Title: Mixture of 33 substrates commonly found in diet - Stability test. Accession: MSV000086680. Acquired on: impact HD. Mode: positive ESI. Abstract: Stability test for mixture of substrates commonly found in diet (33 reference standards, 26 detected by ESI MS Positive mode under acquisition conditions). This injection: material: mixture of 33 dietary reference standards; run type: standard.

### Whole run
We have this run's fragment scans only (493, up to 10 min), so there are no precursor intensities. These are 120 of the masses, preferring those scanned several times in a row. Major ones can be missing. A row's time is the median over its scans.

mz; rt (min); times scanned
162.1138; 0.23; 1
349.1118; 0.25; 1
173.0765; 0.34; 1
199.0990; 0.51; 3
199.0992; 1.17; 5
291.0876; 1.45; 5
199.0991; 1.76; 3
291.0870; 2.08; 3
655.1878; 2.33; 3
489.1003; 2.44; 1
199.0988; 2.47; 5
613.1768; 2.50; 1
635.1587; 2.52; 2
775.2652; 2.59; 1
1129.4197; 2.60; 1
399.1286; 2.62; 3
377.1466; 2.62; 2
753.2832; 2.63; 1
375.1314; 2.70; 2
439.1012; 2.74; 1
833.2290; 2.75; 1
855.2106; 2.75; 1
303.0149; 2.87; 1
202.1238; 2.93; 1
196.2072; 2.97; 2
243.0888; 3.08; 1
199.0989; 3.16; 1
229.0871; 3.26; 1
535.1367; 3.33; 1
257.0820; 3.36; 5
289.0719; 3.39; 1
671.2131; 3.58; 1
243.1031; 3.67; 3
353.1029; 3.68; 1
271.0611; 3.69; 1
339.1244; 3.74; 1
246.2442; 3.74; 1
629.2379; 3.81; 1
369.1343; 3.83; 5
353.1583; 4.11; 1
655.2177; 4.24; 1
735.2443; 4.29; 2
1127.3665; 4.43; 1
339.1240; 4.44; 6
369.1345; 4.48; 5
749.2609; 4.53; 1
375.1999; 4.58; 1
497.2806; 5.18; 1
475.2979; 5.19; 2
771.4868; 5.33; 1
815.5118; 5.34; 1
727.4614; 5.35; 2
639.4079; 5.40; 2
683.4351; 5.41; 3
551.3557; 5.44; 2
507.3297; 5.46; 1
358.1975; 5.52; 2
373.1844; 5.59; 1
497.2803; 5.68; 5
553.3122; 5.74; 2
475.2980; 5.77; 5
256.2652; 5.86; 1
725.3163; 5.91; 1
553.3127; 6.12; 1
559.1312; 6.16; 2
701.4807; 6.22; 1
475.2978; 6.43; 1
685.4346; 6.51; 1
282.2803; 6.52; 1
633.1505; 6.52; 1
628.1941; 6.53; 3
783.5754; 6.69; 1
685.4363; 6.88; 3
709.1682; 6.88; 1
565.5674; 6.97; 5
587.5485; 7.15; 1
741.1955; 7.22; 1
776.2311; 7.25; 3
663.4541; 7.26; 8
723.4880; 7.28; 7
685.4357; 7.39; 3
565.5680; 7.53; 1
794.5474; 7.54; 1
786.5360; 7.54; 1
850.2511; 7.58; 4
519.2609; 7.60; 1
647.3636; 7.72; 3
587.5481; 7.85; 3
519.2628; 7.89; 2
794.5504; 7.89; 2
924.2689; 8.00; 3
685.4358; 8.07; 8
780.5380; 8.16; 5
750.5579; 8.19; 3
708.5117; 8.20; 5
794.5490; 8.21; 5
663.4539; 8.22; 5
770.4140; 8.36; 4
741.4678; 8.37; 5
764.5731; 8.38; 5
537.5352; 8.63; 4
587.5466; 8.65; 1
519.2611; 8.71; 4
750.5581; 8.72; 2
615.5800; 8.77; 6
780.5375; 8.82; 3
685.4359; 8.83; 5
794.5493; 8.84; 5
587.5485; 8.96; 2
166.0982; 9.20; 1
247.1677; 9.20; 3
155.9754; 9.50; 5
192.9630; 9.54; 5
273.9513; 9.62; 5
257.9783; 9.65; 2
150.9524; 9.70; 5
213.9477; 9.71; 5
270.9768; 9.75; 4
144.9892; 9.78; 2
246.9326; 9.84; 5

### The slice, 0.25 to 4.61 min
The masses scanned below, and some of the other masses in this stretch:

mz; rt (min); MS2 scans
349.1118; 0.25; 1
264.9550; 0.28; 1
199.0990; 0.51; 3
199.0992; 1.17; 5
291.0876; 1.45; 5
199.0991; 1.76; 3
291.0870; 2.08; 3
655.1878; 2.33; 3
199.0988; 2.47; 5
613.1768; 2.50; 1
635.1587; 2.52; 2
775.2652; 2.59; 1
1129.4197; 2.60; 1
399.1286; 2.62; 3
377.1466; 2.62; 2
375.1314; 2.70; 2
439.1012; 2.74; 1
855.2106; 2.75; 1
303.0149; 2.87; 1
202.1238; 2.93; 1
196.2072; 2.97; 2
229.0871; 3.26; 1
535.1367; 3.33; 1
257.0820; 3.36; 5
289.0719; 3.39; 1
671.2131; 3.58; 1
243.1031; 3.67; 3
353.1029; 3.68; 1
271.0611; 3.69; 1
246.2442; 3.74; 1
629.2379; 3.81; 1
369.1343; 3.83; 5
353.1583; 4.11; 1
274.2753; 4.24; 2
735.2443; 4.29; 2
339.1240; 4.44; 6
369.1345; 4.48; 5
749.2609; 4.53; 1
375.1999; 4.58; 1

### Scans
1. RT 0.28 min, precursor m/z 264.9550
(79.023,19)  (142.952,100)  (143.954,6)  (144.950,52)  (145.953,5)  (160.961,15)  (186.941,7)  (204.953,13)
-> Likely inorganic or metal-containing ion. (p = 0.80)

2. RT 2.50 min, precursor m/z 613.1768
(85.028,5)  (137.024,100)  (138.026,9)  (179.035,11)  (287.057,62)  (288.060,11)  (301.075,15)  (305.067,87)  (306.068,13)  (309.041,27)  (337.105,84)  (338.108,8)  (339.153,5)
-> Likely formula C27H32O16 ([M+H]+, ion C27H33O16+). (p = 0.78).
Peak assignments:
  85.028 C4H5O2+
  137.024 C7H5O3+
  179.035 C9H7O4+
  287.057 C15H11O6+
  301.075 C16H13O6+
  305.067 C15H13O7+
  309.041 C17H9O6+

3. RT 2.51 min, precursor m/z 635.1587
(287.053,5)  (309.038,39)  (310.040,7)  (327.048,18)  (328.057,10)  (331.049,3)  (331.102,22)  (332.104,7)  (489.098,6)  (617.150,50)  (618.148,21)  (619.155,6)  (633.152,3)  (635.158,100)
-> Comes out with scan 2, and the two masses fit one molecule, C27H32O16, as [M+H]+ there and [M+Na]+ here. That would make the ion C27H32NaO16+.
Peak assignments:
  331.102 C12H20NaO9+
  617.150 C27H30NaO15+ (H2O lost)

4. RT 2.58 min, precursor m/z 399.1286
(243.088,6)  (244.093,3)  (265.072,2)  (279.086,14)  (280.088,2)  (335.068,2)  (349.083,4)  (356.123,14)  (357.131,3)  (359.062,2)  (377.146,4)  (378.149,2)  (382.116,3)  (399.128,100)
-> Tentatively Riboflavin, Cc1cc2nc3c(=O)[nH]c(=O)nc-3n(CC(O)C(O)C(O)CO)c2cc1C (C17H20N4O6, [M+Na]+). (p = 0.60). Class: Pteridines and derivatives.
Ranked candidates for C17H20N4O6 [M+Na]+:
  Riboflavin, Cc1cc2nc3c(=O)[nH]c(=O)nc-3n(CC(O)C(O)C(O)CO)c2cc1C 60%
  Cc1cc2nc(-c3nnco3)c(=O)n(CC(O)C(O)C(O)CO)c2cc1C 13%
  Cc1cc(CC(O)C(O)C(O)CO)c2nc3[nH]c(=O)[nH]c(=O)c3nc2c1C 9%
  Cc1cc2nc3c(=O)[nH]c(=O)[nH]c3nc2cc1CCC(O)C(O)C(O)CO 4%
  not listed 14%
Peak assignments:
  356.123 C16H19N3NaO5+ (HNCO lost)
  399.128 C17H20N4NaO6+ (precursor)

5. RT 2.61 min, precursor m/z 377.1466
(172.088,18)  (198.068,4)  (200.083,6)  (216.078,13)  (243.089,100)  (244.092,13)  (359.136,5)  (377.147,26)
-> Elutes with scan 4, and the two masses fit one molecule, C17H20N4O6, as [M+Na]+ there and [M+H]+ here. Neutral formula C17H20N4O6 ([M+H]+); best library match Riboflavin, SMILES Cc1cc2nc3c(=O)[nH]c(=O)nc-3n(CC(O)C(O)C(O)CO)c2cc1C.
Peak assignments:
  172.088 C10H10N3+
  198.068 C11H8N3O+
  200.083 C11H10N3O+
  359.136 C17H19N4O5+ (H2O lost)
  377.147 C17H21N4O6+ (precursor)

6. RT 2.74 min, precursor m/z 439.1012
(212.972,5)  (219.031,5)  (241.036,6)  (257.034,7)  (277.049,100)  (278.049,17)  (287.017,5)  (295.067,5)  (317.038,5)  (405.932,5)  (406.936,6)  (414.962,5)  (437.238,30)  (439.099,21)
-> Likely formula C21H20O9 ([M+Na]+, ion C21H20NaO9+). (p = 0.86).
Ranked candidates for C21H20O9 [M+Na]+:
  Daidzin, O=c1c(-c2ccc(O)cc2)coc2cc(OC3OC(CO)C(O)C(O)C3O)ccc12 10%
  Cc1cc(O)c2c(c1)C(=O)c1cccc(OC3OC(CO)C(O)C(O)C3O)c1C2=O 4%
  O=c1cc(-c2ccccc2)oc2cc(OC3OC(CO)C(O)C(O)C3O)cc(O)c12 4%
  not listed 82%
Peak assignments:
  219.031 C11H7O5+
  241.036 C10H9O7+
  277.049 C15H10NaO4+
  287.017 C12H8NaO7+
  439.099 C21H20NaO9+ (precursor)

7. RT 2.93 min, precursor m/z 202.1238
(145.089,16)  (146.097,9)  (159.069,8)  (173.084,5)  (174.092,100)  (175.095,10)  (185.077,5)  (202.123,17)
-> Tentatively 6-ethoxy-2,4-dimethylquinoline, CCOc1ccc2nc(C)cc(C)c2c1 (C13H15NO, [M+H]+). (p = 0.68). Class: Quinolines and derivatives.
Ranked candidates for C13H15NO [M+H]+:
  6-ethoxy-2,4-dimethylquinoline, CCOc1ccc2nc(C)cc(C)c2c1 68%
  not listed 32%
Peak assignments:
  146.097 C10H12N+ (C3H4O lost)
  174.092 C11H12NO+ (C2H4 lost)
  202.123 C13H16NO+ (precursor)

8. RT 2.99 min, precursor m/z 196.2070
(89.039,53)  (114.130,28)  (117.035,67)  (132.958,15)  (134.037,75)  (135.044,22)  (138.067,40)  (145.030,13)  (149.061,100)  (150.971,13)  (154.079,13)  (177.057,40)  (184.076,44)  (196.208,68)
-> By mass alone: 114.130 C7H16N+. No formula scored well. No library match.

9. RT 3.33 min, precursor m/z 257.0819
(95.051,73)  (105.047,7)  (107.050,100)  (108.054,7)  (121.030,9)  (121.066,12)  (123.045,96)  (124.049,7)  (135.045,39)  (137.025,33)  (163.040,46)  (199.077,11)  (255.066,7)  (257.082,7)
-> Neutral formula C15H12O4 ([M+H]+); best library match Dihydrodaidzein, SMILES O=C1c2ccc(O)cc2OCC1c1ccc(O)cc1.
Peak assignments:
  95.051 C6H7O+
  107.050 C7H7O+
  121.030 C7H5O2+
  121.066 C8H9O+
  123.045 C7H7O2+
  135.045 C8H7O2+
  137.025 C7H5O3+
  163.040 C9H7O3+ (C6H6O lost)
  199.077 C13H11O2+ (C2H2O2 lost)
  257.082 C15H13O4+ (precursor)

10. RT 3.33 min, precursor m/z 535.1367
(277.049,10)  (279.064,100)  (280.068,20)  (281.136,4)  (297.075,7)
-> Comes out with scan 9, and together they fit one molecule, C15H12O4, as [M+H]+ there and [2M+Na]+ here. Tentatively Dihydrodaidzein, O=C1c2ccc(O)cc2OCC1c1ccc(O)cc1 (C15H12O4, [2M+Na]+). (p = 0.52). Class: Isoflavonoids. This ion alone may not settle the call.
Peak assignments:
  277.049 C15H10NaO4+
  279.064 C15H12NaO4+
  297.075 C15H14NaO5+

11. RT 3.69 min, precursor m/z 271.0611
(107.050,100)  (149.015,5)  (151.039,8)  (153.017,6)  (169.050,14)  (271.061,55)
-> Tentative composition C15H11O5+. (p = 0.74).
Peak assignments:
  107.050 C7H7O+
  151.039 C8H7O3+
  271.061 C15H11O5+ (precursor)

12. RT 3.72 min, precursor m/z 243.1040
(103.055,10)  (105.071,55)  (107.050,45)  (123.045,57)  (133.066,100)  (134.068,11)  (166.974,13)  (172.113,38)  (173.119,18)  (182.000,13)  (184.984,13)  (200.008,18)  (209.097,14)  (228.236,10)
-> Tentatively Equol, Oc1ccc(C2COc3cc(O)ccc3C2)cc1 (C15H14O3, [M+H]+). (p = 0.58).
Ranked candidates for C15H14O3 [M+H]+:
  Equol, Oc1ccc(C2COc3cc(O)ccc3C2)cc1 58%
  3-(3-hydroxyphenyl)-3,4-dihydro-2H-1-benzopyran-7-ol, Oc1cccc(C2COc3cc(O)ccc3C2)c1 4%
  not listed 38%
Peak assignments:
  103.055 C8H7+
  105.071 C8H9+
  107.050 C7H7O+
  123.045 C7H7O2+
  133.066 C9H9O+

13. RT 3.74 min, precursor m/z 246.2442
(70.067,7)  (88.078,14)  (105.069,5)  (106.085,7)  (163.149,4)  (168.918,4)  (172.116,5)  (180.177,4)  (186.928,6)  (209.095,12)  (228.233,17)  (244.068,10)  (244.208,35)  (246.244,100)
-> Tentative composition C14H32NO2+.

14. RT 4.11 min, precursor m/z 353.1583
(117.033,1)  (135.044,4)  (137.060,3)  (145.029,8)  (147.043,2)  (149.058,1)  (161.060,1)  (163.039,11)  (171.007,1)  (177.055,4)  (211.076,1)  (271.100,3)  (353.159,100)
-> Ranked ion formulas (unconfirmed): C16H26NaO7+ 0.34. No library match.

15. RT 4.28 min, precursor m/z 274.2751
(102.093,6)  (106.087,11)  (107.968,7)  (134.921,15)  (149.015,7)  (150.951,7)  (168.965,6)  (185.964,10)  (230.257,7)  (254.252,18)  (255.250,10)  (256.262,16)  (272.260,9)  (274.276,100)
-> Composition C16H36NO2+; not identified further.

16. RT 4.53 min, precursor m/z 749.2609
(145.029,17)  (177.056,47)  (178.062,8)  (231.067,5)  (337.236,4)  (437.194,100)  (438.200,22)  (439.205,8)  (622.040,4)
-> Ranked ion formulas (unconfirmed): C41H42NaO12+ 0.10. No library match.

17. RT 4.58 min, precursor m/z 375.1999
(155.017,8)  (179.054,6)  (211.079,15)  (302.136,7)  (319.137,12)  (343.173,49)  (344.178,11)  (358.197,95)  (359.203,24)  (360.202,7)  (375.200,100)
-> Tentative composition C22H31O3S+. (p = 0.67).
Ranked candidates for C22H30O3S [M+H]+:
  Cc1cc(S(=O)c2cc(C)c(O)c(C(C)(C)C)c2)cc(C(C)(C)C)c1O 24%
  Cc1cc(O)c(C(C)(C)C)cc1S(=O)c1cc(C(C)(C)C)c(O)cc1C 23%
  Cc1cc(O)cc(C(C)(C)C)c1S(=O)c1c(C)cc(O)cc1C(C)(C)C 4%
  not listed 49%
Peak assignments:
  155.017 C7H7O2S+
  179.054 C10H11OS+
  211.079 C11H15O2S+
  319.137 C18H23O3S+ (C4H8 lost)
  343.173 C21H27O2S+ (CH4O lost)
  375.200 C22H31O3S+ (precursor)

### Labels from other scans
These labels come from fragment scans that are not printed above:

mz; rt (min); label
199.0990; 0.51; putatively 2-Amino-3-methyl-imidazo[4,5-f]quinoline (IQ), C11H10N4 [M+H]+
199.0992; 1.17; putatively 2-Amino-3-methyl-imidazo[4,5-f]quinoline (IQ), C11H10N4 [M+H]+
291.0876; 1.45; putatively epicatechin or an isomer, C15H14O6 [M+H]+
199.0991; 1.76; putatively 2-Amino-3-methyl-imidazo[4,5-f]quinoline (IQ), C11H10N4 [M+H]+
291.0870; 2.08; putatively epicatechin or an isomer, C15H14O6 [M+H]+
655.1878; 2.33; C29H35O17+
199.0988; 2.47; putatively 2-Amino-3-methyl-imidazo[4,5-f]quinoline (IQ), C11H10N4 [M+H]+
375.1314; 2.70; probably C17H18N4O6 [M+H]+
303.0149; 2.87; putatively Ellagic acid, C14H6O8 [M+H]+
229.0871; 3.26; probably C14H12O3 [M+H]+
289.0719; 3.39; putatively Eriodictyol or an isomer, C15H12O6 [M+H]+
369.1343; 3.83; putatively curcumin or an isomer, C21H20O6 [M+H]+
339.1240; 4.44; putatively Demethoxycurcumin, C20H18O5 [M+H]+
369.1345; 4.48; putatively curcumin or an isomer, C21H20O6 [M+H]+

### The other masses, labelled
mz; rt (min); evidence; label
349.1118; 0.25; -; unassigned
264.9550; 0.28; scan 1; probably an inorganic or metal-containing ion
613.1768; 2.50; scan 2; probably C27H32O16 [M+H]+
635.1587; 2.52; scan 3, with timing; probably [M+Na]+ of the molecule that gives 613.1768 (C27H32O16)
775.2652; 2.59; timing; probably [2M+Na]+ of the molecule that gives 377.1466 (putatively Riboflavin)
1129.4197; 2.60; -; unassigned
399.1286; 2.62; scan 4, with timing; probably [M+Na]+ of the molecule that gives 377.1466 (putatively Riboflavin)
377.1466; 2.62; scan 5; putatively Riboflavin, C17H20N4O6 [M+H]+
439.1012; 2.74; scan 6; probably C21H20O9 [M+Na]+
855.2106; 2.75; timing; probably [2M+Na]+ of the molecule that gives 439.1012 (C21H20O9)
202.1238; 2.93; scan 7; tentatively 6-ethoxy-2,4-dimethylquinoline, C13H15NO [M+H]+
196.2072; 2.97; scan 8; unassigned
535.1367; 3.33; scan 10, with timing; probably [2M+Na]+ of the molecule that gives 257.0820 (putatively Dihydrodaidzein)
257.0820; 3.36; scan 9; putatively Dihydrodaidzein, C15H12O4 [M+H]+
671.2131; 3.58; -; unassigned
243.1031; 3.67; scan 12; tentatively Equol, C15H14O3 [M+H]+
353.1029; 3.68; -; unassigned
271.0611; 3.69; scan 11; tentatively C15H11O5+
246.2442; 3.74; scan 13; tentatively C14H32NO2+
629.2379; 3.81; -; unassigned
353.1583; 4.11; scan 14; unassigned
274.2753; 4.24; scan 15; probably C16H36NO2+
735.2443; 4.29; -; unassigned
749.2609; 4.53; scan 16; unassigned
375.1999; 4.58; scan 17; tentatively C22H31O3S+

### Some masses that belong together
- At 2.50 min, 2 masses probably come from one molecule, C27H32O16: 613.1768 [M+H]+ and 635.1587 [M+Na]+.
- At 2.62 min, 3 masses probably come from one molecule, putatively Riboflavin (C17H20N4O6): 377.1466 [M+H]+, 399.1286 [M+Na]+ and 775.2652 [2M+Na]+.
- At 2.74 min, 2 masses probably come from one molecule, C21H20O9: 439.1012 [M+Na]+ and 855.2106 [2M+Na]+.
- At 3.36 min, 2 masses probably come from one molecule, putatively Dihydrodaidzein (C15H12O4): 257.0820 [M+H]+ and 535.1367 [2M+Na]+.